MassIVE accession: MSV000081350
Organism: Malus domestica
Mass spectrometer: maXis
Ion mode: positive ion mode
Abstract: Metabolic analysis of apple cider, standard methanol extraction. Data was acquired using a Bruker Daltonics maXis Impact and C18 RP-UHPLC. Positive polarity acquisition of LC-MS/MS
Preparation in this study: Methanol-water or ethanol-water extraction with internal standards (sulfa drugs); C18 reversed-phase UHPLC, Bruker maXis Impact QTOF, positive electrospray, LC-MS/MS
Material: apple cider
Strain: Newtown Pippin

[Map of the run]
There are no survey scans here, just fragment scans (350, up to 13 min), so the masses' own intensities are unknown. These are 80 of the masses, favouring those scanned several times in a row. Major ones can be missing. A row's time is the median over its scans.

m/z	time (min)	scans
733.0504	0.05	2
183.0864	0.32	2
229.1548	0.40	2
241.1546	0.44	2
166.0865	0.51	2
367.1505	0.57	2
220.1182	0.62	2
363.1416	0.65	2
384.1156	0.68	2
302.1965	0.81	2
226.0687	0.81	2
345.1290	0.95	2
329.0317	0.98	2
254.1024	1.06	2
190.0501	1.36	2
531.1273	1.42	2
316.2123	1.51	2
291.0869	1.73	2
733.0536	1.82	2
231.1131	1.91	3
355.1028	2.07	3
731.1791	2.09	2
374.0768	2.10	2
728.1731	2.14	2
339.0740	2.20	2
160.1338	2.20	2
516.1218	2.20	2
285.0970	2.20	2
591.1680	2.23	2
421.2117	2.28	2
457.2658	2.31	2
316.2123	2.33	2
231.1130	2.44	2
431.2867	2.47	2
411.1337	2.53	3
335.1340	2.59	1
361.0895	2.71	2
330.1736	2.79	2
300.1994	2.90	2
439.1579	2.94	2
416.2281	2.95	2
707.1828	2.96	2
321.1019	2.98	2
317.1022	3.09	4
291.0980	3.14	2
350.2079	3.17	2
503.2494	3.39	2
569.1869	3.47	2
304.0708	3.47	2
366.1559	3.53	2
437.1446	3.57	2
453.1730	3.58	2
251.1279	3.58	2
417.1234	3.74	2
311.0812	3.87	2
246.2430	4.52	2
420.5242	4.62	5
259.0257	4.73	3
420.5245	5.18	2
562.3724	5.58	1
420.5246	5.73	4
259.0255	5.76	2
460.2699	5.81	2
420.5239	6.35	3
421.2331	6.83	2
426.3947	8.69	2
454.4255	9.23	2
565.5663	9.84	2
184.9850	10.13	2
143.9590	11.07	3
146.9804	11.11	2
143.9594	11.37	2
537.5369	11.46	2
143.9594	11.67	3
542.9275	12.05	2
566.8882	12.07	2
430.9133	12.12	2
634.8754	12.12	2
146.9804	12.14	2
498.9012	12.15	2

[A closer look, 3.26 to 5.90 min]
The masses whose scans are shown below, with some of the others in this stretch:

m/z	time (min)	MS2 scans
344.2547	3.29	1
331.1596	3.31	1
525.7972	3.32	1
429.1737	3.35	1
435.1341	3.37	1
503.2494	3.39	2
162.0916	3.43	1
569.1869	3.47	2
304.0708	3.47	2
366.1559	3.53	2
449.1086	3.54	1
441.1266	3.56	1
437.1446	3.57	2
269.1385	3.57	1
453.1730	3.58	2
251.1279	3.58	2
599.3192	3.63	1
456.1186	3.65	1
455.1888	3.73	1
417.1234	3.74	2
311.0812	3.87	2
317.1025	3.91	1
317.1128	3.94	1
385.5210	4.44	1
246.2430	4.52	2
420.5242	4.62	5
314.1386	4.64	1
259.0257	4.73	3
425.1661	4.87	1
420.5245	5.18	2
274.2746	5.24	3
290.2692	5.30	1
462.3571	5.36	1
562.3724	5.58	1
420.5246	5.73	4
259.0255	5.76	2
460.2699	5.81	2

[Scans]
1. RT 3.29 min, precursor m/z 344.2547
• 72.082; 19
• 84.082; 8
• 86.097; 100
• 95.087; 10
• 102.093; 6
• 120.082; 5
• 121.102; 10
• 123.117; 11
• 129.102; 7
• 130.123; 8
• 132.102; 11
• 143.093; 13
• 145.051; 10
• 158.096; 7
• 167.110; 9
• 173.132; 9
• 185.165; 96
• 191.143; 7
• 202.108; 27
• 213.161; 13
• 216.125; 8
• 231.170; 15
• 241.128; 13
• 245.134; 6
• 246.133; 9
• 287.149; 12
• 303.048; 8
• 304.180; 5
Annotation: Ion C17H34N3O4+, likely [M+H]+ of C17H33N3O4; structure open. Likely class: Polypeptides.
Peak formulas, by exact mass: 231.170 = C11H23N2O3+; 213.161 = C11H21N2O2+; 202.108 = C9H16NO4+; 185.165 = C10H21N2O+; 173.132 = C13H17+; 158.096 = C11H12N+; 132.102 = C6H14NO2+; 130.123 = C7H16NO+; 129.102 = C6H13N2O+; 123.117 = C9H15+; 121.102 = C9H13+; 86.097 = C5H12N+; 72.082 = C4H10N+

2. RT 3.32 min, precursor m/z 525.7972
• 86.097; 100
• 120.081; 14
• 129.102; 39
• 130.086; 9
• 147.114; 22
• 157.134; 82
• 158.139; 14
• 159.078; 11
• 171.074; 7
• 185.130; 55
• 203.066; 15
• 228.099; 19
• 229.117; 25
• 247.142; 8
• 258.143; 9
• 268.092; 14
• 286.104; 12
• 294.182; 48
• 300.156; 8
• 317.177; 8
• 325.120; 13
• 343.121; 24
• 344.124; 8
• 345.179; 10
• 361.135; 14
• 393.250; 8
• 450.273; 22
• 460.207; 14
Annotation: By mass alone: 157.134 C8H17N2O+, 129.102 C6H13N2O+, 120.081 C8H10N+, 86.097 C5H12N+. Formula: undetermined. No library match.

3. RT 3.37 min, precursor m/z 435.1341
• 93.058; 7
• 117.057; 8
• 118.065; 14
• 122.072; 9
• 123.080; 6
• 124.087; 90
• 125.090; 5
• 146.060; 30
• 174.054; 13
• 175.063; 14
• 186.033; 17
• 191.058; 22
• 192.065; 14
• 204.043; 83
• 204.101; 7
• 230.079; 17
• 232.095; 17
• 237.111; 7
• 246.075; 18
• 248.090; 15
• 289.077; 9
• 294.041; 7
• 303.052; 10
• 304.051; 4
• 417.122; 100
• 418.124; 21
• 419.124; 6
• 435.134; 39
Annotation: Ion C19H23N4O6S+, likely [M+H]+ of C19H22N4O6S; structure open. Likely class: Benzene and substituted derivatives.
Peak formulas, by exact mass: 435.134 = precursor; 417.122 = C19H21N4O5S+ (loss of H2O); 248.090 = C11H12N4O3+•; 204.101 = C12H14NO2+; 192.065 = C10H10NO3+; 191.058 = C10H9NO3+•; 175.063 = C10H9NO2+•; 174.054 = C10H8NO2+; 146.060 = C9H8NO+; 124.087 = C6H10N3+; 123.080 = C8H11O+; 122.072 = C6H8N3+; 118.065 = C8H8N+

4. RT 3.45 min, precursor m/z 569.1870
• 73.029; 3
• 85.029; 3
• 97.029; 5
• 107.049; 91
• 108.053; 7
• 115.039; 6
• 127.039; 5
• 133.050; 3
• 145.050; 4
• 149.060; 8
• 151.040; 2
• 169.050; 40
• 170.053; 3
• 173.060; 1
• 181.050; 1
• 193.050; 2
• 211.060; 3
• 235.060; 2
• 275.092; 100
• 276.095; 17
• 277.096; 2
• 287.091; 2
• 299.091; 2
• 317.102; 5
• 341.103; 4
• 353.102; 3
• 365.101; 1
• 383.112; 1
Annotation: Ion C26H33O14+, likely [M+H]+ of C26H32O14; structure open.
Peak formulas, by exact mass: 317.102 = C17H17O6+; 275.092 = C15H15O5+; 169.050 = C8H9O4+; 149.060 = C9H9O2+; 127.039 = C6H7O3+; 115.039 = C5H7O3+; 107.049 = C7H7O+; 97.029 = C5H5O2+

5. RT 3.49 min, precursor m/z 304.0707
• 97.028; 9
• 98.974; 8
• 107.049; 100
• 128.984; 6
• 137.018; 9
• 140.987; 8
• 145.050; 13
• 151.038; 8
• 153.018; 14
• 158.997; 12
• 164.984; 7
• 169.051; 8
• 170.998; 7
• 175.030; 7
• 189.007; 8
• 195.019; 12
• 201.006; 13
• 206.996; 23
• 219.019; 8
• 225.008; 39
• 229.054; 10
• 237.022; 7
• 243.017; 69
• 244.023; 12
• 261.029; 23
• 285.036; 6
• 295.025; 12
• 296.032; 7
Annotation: By mass alone: 169.051 C9H5N4+, 145.050 C6H9O4+, 107.049 C7H7O+, 97.028 C5H5O2+. Formula: undetermined. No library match.

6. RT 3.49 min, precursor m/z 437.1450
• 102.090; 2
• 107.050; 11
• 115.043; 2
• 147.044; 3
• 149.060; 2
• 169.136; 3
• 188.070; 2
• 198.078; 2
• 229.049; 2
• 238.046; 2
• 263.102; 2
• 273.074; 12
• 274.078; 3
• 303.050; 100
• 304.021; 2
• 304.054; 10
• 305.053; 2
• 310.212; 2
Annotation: Likely Phloridzin, O=C(CCc1ccc(O)cc1)c1c(O)cc(O)cc1OC1OC(CO)C(O)C(O)C1O or a close isomer (C21H24O10, [M+H]+). A better scan would help confirm this.
Peak formulas, by exact mass: 303.050 = C15H11O7+; 107.050 = C7H7O+

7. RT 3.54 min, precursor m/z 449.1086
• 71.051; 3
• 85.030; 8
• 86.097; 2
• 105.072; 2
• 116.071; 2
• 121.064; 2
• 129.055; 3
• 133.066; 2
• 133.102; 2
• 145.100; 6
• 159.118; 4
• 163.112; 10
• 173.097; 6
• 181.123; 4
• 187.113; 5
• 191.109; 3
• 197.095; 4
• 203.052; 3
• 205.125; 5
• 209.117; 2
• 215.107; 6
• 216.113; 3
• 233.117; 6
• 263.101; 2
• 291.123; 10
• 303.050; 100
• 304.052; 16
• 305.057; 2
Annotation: Composition C21H21O11+; not identified further. Likely class: Flavonoids.
Peak formulas, by exact mass: 303.050 = C15H11O7+; 233.117 = C14H17O3+; 215.107 = C14H15O2+; 187.113 = C13H15O+; 173.097 = C12H13O+; 163.112 = C11H15O+; 159.118 = C12H15+; 145.100 = C11H13+

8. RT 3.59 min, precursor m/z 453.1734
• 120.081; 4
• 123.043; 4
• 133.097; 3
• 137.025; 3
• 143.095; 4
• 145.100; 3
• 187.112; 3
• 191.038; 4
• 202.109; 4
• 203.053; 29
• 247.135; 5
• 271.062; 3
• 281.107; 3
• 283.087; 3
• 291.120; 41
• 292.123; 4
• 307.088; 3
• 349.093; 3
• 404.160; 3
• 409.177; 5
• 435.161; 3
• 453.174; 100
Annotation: Ion C20H30NaO10+, likely [M+Na]+ of C20H30O10; structure open. A better scan would help confirm this.
Peak formulas, by exact mass: 453.174 = precursor; 435.161 = C20H28NaO9+ (loss of H2O); 291.120 = C14H20NaO5+; 203.053 = C6H12NaO6+; 187.112 = C13H15O+; 145.100 = C11H13+; 123.043 = C7H7O2+

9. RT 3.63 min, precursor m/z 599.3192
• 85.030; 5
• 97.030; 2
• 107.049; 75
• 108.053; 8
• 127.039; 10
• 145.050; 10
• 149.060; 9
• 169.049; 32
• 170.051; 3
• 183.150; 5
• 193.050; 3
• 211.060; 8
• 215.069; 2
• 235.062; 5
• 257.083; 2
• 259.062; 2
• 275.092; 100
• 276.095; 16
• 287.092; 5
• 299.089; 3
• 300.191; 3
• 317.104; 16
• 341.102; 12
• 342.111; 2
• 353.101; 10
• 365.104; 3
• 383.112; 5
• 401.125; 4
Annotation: By mass alone: 127.039 C6H7O3+, 107.049 C7H7O+. Formula: undetermined. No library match.

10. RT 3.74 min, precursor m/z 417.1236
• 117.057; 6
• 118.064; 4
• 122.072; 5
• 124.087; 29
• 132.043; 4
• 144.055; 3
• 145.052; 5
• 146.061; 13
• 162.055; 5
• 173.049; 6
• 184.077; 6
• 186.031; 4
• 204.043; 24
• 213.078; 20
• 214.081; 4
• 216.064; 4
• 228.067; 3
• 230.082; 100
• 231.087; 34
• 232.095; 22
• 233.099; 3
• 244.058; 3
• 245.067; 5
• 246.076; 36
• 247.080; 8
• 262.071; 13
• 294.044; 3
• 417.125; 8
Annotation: Ion C19H21N4O5S+, likely [M+H]+ of C19H20N4O5S; structure open.
Peak formulas, by exact mass: 417.125 = precursor; 262.071 = C13H12NO5+; 246.076 = C13H12NO4+; 245.067 = C11H9N4O3+; 232.095 = C11H12N4O2+•; 173.049 = C5H9N4OS+; 162.055 = C9H8NO2+; 146.061 = C9H8NO+; 124.087 = C6H10N3+; 122.072 = C6H8N3+

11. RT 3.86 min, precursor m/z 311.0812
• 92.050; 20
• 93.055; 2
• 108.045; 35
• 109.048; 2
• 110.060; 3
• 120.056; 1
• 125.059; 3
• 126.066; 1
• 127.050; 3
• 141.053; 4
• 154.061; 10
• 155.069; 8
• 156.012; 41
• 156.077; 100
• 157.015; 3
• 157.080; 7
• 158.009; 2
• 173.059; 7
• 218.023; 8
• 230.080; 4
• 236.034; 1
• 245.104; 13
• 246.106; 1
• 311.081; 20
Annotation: [M+H]+ of C12H14N4O4S, probably Sulfadimethoxine, COc1cc(NS(=O)(=O)c2ccc(N)cc2)nc(OC)n1.
Structure candidates for C12H14N4O4S [M+H]+, most likely first: Sulfadimethoxine, COc1cc(NS(=O)(=O)c2ccc(N)cc2)nc(OC)n1: 79%; sulphamoprine, COc1cc(OC)nc(NS(=O)(=O)c2ccc(N)cc2)n1: 9%; Sulfadoxine, COc1ncnc(NS(=O)(=O)c2ccc(N)cc2)c1OC: 5%; something else: 7%
Peak formulas, by exact mass: 311.081 = precursor; 245.104 = C12H13N4O2+ (loss of H2O2S); 218.023 = C6H8N3O4S+ from *S(=O)(=O)Nc1cc(OC)nc(OC)n1; 156.077 = C6H10N3O2+ from *Nc1cc(OC)nc(OC)n1; 156.012 = C6H6NO2S+ from *S(=O)(=O)c1ccc(N)cc1; 154.061 = C6H8N3O2+ from *Nc1cc(OC)nc(OC)n1; 108.045 = C6H6NO+; 92.050 = C6H6N+ from *c1ccc(N)cc1

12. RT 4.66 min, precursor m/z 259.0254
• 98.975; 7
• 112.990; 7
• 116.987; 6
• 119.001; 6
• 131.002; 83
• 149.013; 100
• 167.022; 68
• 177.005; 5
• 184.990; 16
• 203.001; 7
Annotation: Likely metal adduct ion.

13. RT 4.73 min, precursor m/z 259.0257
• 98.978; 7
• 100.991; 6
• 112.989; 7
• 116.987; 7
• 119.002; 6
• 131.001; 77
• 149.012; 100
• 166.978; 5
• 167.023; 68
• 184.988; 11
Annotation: Likely metal adduct ion.

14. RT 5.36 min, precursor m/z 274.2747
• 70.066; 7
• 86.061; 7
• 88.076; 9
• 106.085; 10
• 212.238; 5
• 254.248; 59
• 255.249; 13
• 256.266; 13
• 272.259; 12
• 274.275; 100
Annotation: Composition C16H36NO2+; not identified further.

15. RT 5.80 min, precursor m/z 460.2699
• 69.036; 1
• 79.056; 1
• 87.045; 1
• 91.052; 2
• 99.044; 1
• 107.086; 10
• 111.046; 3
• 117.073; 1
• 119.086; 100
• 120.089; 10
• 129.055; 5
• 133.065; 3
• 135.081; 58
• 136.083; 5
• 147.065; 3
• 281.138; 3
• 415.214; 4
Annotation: By mass alone: 135.081 C9H11O+, 129.055 C6H9O3+, 119.086 C9H11+, 107.086 C8H11+. Formula: undetermined. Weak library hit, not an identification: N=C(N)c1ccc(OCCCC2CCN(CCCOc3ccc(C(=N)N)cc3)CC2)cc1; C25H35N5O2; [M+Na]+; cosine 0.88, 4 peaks.

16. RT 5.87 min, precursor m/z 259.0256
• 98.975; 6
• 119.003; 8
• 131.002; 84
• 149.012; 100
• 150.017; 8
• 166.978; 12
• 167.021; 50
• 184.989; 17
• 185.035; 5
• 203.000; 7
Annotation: Likely metal adduct ion.

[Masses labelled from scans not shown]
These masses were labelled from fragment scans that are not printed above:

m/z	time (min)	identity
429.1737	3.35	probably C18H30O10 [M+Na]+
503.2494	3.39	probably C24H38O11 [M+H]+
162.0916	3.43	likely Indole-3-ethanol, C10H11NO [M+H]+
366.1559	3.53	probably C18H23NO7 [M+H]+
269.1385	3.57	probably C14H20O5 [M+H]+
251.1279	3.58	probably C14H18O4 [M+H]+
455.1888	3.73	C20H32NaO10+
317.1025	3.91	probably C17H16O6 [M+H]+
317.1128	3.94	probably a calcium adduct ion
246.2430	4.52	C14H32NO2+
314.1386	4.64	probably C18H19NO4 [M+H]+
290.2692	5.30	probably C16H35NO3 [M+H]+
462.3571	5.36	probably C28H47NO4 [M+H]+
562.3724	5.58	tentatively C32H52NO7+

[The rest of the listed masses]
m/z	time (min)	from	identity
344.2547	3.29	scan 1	probably C17H33N3O4 [M+H]+
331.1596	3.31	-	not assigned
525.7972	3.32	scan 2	not assigned
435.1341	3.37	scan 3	probably C19H22N4O6S [M+H]+
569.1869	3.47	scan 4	probably C26H32O14 [M+H]+
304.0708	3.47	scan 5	not assigned
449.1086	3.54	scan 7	C21H21O11+
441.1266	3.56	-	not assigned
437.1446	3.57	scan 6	likely Phloridzin or an isomer, C21H24O10 [M+H]+
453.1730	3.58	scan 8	probably C20H30O10 [M+Na]+
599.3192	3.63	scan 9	not assigned
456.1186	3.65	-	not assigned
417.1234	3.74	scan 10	probably C19H20N4O5S [M+H]+
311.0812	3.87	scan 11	likely Sulfadimethoxine, C12H14N4O4S [M+H]+, often an added standard
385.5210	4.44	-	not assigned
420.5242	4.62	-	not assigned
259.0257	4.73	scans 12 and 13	probably a metal adduct ion
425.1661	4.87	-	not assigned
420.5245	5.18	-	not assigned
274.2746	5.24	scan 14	probably C16H36NO2+
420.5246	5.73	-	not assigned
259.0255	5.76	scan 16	probably a metal adduct ion
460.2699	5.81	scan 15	not assigned